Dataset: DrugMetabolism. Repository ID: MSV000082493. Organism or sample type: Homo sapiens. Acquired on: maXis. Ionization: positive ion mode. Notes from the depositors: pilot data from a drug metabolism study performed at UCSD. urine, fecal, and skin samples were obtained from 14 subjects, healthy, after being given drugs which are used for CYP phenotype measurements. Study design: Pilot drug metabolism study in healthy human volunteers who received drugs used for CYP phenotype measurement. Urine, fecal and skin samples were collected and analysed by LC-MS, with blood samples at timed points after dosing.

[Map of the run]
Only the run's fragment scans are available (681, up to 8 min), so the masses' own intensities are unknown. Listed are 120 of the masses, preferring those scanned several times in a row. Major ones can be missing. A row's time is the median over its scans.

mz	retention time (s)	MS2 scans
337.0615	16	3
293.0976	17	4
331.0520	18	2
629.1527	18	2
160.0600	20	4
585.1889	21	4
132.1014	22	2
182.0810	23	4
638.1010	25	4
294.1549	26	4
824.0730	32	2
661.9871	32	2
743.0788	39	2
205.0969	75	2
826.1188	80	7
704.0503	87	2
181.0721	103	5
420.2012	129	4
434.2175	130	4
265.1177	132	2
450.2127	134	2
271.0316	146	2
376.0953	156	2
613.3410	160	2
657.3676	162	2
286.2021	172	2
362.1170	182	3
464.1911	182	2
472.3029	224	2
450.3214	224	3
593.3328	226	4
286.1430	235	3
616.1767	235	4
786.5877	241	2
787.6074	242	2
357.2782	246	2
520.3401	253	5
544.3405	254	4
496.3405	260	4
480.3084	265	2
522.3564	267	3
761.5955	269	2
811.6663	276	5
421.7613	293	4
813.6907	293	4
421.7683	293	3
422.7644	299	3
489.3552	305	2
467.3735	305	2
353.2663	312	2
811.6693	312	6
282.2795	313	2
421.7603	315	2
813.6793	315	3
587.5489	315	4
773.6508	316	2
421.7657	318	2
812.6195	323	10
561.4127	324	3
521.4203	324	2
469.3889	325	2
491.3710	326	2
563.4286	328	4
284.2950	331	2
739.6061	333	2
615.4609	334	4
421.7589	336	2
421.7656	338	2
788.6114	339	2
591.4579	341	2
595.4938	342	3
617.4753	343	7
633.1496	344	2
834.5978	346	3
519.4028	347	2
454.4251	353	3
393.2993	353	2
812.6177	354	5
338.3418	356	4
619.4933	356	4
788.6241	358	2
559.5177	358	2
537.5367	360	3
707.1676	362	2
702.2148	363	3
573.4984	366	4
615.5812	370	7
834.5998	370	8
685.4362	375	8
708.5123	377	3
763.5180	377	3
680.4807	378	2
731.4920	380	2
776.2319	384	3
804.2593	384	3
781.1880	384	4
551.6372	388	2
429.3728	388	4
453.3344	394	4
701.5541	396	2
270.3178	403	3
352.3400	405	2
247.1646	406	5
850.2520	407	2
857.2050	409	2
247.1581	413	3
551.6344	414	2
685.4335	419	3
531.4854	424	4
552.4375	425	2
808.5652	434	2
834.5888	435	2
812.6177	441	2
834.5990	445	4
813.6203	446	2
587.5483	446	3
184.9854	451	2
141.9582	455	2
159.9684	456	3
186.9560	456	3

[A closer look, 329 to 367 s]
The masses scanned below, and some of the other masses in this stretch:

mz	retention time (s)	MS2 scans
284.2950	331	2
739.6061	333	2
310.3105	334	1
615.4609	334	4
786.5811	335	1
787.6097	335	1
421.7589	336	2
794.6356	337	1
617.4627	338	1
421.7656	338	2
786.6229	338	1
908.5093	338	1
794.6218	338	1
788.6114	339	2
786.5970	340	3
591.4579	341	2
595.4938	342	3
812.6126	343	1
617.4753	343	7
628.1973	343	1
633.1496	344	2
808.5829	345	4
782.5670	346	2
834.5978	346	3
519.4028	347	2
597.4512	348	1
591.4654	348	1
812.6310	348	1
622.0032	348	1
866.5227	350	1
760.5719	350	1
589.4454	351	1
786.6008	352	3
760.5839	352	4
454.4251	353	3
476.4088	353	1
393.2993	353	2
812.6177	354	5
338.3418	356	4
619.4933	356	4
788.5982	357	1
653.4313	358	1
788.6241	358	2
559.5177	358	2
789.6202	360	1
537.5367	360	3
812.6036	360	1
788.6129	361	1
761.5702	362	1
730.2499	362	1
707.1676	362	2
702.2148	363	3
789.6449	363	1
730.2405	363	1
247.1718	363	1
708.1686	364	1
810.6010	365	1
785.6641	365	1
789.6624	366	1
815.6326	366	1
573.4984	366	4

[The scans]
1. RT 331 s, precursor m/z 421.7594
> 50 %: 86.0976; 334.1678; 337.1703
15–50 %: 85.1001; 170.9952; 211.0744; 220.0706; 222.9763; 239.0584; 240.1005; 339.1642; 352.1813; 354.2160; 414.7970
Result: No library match. Formula: undetermined. Low-mass fragments fit 86.0976 C5H12N+, 85.1001 C6H13+. Commonly read as 86.0976 (leucine or isoleucine immonium), though other structures fit.

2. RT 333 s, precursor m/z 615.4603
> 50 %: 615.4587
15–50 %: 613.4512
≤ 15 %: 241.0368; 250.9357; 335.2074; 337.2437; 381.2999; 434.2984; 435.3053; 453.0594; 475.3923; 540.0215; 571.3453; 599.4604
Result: Tentative composition C38H63O6+. A better scan would help confirm this.

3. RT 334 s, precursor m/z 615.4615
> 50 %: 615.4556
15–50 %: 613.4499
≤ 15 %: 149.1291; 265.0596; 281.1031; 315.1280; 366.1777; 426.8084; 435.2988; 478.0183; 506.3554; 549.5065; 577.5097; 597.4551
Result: Tentative composition C38H63O6+. A better scan would help confirm this.

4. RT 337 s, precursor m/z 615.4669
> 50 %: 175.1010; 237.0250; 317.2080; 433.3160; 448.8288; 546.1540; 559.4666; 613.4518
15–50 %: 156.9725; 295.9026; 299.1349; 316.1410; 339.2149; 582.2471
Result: Tentative composition C38H63O6+. A better scan would help confirm this.

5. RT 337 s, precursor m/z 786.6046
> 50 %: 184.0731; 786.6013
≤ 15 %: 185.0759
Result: Ion formula C44H85NO8P+; adduct and structure open. Estimated probability 1.00.

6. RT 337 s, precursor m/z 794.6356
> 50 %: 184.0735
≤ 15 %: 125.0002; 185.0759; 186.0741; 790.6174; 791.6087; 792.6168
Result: Tentative composition C47H89NO6P+. Another ion of the same compound would help confirm this. Estimated probability 0.74.

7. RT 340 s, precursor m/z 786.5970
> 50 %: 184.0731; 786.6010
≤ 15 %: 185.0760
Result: Tentative composition C44H85NO8P+. Estimated probability 0.86. Likely class: Glycerophospholipids.

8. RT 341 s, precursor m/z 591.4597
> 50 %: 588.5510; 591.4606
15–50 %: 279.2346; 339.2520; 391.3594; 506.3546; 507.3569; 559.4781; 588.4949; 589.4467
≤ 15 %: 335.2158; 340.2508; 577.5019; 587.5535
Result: Tentative composition C36H63O6+. A better scan would help confirm this. Some main peaks are unassigned, so the spectrum may be mixed.

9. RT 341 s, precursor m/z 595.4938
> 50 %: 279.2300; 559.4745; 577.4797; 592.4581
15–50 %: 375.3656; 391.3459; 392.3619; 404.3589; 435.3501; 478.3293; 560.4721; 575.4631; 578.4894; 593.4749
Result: Tentative composition C36H67O6+.

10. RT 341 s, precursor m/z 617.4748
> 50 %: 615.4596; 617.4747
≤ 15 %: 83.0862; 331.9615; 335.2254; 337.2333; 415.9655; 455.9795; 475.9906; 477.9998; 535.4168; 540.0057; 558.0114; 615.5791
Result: Tentative composition C36H66NaO6+. A better scan would help confirm this.

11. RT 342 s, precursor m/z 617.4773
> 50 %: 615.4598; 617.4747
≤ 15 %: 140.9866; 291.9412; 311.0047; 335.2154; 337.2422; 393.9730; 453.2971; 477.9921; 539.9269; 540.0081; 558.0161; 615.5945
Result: Tentative composition C36H66NaO6+. A better scan would help confirm this.

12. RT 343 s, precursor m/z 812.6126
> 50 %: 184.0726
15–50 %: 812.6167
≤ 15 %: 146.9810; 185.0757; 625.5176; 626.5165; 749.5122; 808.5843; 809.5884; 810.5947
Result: Ion C46H87NO8P+, likely [M+H]+ of C46H86NO8P; structure open. Estimated probability 0.98. Likely class: Glycerophospholipids.
Assigned peaks: 625.5176 C34H74O7P+ | 812.6167 C46H87NO8P+ (precursor)

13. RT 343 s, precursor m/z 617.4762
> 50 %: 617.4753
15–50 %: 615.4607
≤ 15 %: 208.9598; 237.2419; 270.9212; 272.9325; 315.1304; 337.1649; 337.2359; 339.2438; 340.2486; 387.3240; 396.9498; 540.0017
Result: Tentative composition C36H66NaO6+. A better scan would help confirm this.

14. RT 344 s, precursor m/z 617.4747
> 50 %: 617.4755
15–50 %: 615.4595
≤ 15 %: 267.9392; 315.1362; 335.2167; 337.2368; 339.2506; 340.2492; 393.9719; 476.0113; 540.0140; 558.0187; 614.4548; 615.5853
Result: Ion C36H66NaO6+, likely [M+Na]+ of C36H66O6; structure open.

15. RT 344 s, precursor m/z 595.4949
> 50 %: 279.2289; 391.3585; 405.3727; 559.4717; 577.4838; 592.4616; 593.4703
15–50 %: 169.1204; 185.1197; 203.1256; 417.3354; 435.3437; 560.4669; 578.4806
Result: Appears at about the same time as scan 14, and the two masses fit one molecule, C36H66O6, as [M+Na]+ there and [M+H]+ here. So this ion is probably C36H67O6+.
Assigned peaks: 169.1204 C10H17O2+ | 203.1256 C10H19O4+ | 279.2289 C18H31O2+ | 391.3585 C26H47O2+ | 405.3727 C27H49O2+ | 435.3437 C27H47O4+ | 559.4717 C36H63O4+ | 577.4838 C36H65O5+

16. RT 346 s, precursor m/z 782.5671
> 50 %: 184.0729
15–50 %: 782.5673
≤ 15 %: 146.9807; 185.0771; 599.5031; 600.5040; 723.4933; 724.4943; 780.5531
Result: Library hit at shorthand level: PC 34:1 | C42H82NO8P | [M+Na]+. Only the total of carbons and double bonds is known. (phosphatidylcholine).
Assigned peaks: 146.9807 C2H5NaO4P+ | 723.4933 C39H73NaO8P+ | 782.5673 C42H82NNaO8P+ (precursor)

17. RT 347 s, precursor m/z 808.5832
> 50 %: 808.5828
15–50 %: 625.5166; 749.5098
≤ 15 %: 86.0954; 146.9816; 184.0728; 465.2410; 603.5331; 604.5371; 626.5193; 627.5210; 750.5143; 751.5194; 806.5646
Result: Ion formula C44H84NNaO8P+; adduct and structure open. Estimated probability 0.95. Likely class: Glycerophospholipids.
Assigned peaks: 86.0954 C5H12N+ | 146.9816 C2H5NaO4P+ | 749.5098 C41H75NaO8P+ | 808.5828 C44H84NNaO8P+ (precursor)

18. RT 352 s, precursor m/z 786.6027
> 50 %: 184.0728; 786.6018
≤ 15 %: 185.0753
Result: Ion formula C44H85NO8P+; adduct and structure open. Estimated probability 0.96. Likely class: Glycerophospholipids.

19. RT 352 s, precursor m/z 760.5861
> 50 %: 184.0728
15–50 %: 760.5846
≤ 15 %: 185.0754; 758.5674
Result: Ion C42H83NO8P+, likely [M+H]+ of C42H82NO8P; structure open. Estimated probability 0.98. Likely class: Glycerophospholipids.

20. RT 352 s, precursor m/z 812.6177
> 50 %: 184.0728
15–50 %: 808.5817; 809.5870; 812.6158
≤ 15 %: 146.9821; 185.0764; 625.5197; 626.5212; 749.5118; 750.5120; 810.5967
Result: Ion C46H87NO8P+, likely [M+H]+ of C46H86NO8P; structure open. Estimated probability 0.97.

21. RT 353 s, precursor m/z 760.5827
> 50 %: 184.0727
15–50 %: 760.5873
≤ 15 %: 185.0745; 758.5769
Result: Ion C42H83NO8P+, likely [M+H]+ of C42H82NO8P; structure open. Estimated probability 0.96. Likely class: Glycerophospholipids.

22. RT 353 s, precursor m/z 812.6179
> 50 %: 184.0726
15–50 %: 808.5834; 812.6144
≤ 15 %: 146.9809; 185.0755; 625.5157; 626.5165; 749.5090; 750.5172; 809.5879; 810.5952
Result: Ion C46H87NO8P+, likely [M+H]+ of C46H86NO8P; structure open. Estimated probability 0.98. Likely class: Glycerophospholipids.

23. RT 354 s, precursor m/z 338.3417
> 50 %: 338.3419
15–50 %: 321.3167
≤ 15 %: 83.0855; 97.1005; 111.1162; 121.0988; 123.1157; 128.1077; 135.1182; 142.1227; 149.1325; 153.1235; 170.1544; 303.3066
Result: Ion C22H44NO+, likely [M+H]+ of C22H43NO; structure open. Estimated probability 1.00. Likely class: Fatty Acyls.
Assigned peaks: 83.0855 C6H11+ | 97.1005 C7H13+ | 111.1162 C8H15+ | 123.1157 C9H15+ | 128.1077 C7H14NO+ | 142.1227 C8H16NO+ | 149.1325 C11H17+ | 170.1544 C10H20NO+ | 321.3167 C22H41O+ | 338.3419 C22H44NO+ (precursor)

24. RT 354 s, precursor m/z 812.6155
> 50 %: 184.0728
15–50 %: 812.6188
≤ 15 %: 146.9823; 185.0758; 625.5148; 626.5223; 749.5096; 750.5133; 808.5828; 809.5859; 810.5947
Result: Ion C46H87NO8P+, likely [M+H]+ of C46H86NO8P; structure open. Estimated probability 0.97. Likely class: Glycerophospholipids.
Assigned peaks: 625.5148 C34H74O7P+ | 812.6188 C46H87NO8P+ (precursor)

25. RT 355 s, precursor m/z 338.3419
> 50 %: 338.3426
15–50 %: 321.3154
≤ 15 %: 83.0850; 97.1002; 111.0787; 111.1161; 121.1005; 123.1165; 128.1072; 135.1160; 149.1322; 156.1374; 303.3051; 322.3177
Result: Lipid FA 22:1 amide (C22H43NO, [M+H]+), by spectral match.
Assigned peaks: 83.0850 C6H11+ | 97.1002 C7H13+ | 111.0787 C7H11O+ | 111.1161 C8H15+ | 121.1005 C9H13+ | 123.1165 C9H15+ | 128.1072 C7H14NO+ | 135.1160 C10H15+ | 149.1322 C11H17+ | 156.1374 C9H18NO+ | 303.3051 C22H39+ | 321.3154 C22H41O+ | 338.3426 C22H44NO+ (precursor)

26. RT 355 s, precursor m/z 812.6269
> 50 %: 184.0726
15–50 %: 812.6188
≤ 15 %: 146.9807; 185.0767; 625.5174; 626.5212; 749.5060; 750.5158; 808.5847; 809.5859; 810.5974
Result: [M+H]+ of PC 38:3, C46H86NO8P. Estimated probability 0.97.

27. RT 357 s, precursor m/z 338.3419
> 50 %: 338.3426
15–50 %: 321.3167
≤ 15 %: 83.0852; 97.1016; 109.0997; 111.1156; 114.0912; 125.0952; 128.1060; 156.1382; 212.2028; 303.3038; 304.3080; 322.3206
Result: [M+H]+ of FA 22:1 amide, C22H43NO. Estimated probability 0.94.
Assigned peaks: 83.0852 C6H11+ | 97.1016 C7H13+ | 109.0997 C8H13+ | 111.1156 C8H15+ | 114.0912 C6H12NO+ | 125.0952 C8H13O+ | 128.1060 C7H14NO+ | 156.1382 C9H18NO+ | 303.3038 C22H39+ | 321.3167 C22H41O+ | 338.3426 C22H44NO+ (precursor)

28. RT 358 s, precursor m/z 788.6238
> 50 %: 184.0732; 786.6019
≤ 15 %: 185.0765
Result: Ion C44H87NO8P+, likely [M+H]+ of C44H86NO8P; structure open. Estimated probability 0.94. Likely class: Glycerophospholipids.

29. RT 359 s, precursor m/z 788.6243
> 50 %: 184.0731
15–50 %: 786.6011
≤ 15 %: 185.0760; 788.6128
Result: Ion C44H87NO8P+, likely [M+H]+ of C44H86NO8P; structure open. Estimated probability 0.95. Likely class: Glycerophospholipids.

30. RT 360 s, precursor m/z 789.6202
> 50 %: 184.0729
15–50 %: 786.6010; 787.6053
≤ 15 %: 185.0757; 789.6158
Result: A weak lead: PC 36:1, C44H86NO8P, [M+H]+. What was isolated is the M+1 isotope of that ion. Estimated probability 0.68.

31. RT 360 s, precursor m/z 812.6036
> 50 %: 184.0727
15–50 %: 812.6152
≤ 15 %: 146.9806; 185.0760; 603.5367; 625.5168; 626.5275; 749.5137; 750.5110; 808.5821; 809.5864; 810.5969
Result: Probably PC 38:4, C46H84NO8P, as [M+H]+. What was isolated is the M+2 isotope of that ion. Estimated probability 0.74.

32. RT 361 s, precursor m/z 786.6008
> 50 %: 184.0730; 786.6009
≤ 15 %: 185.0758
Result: Ion formula C44H85NO8P+; adduct and structure open. Estimated probability 1.00. Likely class: Glycerophospholipids.

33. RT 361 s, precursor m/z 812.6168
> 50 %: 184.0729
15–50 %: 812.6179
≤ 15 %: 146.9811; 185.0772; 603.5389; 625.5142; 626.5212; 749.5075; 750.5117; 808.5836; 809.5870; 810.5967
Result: Ion C46H87NO8P+, likely [M+H]+ of C46H86NO8P; structure open. Estimated probability 0.97. Likely class: Glycerophospholipids.

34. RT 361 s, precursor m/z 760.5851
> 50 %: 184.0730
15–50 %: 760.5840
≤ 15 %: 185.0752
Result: Lipid: PC 34:1 (C42H82NO8P, [M+H]+).

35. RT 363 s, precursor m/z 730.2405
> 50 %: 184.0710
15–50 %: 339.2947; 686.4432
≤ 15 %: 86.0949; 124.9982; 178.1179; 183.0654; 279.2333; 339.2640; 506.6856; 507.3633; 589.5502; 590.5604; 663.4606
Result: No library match. Formula: undetermined. Low-mass fragments fit 86.0949 C5H12N+.

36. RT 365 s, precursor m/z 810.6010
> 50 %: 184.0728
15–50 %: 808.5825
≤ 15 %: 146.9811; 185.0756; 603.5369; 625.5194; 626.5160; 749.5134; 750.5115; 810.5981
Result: Ion C46H85NO8P+, likely [M+H]+ of C46H84NO8P; structure open. Estimated probability 0.94. Likely class: Glycerophospholipids.

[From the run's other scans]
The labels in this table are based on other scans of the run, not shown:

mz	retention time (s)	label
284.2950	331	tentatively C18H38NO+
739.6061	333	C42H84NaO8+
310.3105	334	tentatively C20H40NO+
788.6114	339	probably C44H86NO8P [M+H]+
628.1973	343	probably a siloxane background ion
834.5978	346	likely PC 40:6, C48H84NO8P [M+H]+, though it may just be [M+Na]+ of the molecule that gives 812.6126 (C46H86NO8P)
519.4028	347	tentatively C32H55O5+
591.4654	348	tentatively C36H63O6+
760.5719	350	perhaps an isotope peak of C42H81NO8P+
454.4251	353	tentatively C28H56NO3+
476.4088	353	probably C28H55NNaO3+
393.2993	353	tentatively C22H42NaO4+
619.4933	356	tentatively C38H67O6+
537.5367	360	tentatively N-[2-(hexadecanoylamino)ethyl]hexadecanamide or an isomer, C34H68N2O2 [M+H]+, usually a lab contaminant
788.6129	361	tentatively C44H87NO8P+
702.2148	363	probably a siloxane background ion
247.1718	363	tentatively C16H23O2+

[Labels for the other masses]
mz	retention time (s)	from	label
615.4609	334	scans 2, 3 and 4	tentatively C38H63O6+
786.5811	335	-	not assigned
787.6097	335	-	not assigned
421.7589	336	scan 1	not assigned
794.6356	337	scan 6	tentatively C47H89NO6P+
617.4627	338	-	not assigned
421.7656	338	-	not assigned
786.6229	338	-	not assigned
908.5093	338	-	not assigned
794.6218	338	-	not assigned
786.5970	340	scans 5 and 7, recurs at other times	C44H85NO8P+ (perhaps background, or a peak's tail)
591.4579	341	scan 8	tentatively C36H63O6+ (the spectrum may be mixed)
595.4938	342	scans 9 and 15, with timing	probably [M+H]+ of the molecule that gives 617.4753 (C36H66O6)
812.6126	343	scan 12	probably C46H86NO8P [M+H]+
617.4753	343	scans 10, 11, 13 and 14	probably C36H66O6 [M+Na]+
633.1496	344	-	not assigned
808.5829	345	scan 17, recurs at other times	C44H84NNaO8P+ (perhaps background, or a peak's tail)
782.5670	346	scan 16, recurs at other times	putatively PC 34:1, C42H82NO8P [M+Na]+ (perhaps background, or a peak's tail)
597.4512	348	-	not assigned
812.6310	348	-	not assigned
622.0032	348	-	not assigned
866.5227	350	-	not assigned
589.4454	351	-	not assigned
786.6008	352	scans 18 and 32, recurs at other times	C44H85NO8P+ (perhaps background, or a peak's tail)
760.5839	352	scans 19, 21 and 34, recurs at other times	PC 34:1, C42H82NO8P [M+H]+ (perhaps background, or a peak's tail)
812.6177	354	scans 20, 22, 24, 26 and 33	PC 38:3, C46H86NO8P [M+H]+
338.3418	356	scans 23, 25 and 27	putatively FA 22:1 amide, C22H43NO [M+H]+, usually a lab contaminant
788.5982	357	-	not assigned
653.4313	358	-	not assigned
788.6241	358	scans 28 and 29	probably C44H86NO8P [M+H]+
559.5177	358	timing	probably [M+Na]+ of the molecule that gives 537.5367 (tentatively N-[2-(hexadecanoylamino)ethyl]hexadecanamide or an isomer), usually a lab contaminant
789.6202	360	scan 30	perhaps an isotope peak of C44H87NO8P+
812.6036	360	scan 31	perhaps an isotope peak of C46H85NO8P+
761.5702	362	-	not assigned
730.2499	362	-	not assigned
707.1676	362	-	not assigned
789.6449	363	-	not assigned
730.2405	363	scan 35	not assigned
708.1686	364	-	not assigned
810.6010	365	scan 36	probably C46H84NO8P [M+H]+
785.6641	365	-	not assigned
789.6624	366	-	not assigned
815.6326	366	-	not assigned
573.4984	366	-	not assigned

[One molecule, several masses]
- At 343 s, 2 masses probably come from one molecule, C36H66O6: 617.4753 [M+Na]+ and 595.4938 [M+H]+.
- At 360 s, 2 masses probably come from one molecule, tentatively N-[2-(hexadecanoylamino)ethyl]hexadecanamide or an isomer (C34H68N2O2), usually a lab contaminant: 537.5367 [M+H]+ and 559.5177 [M+Na]+.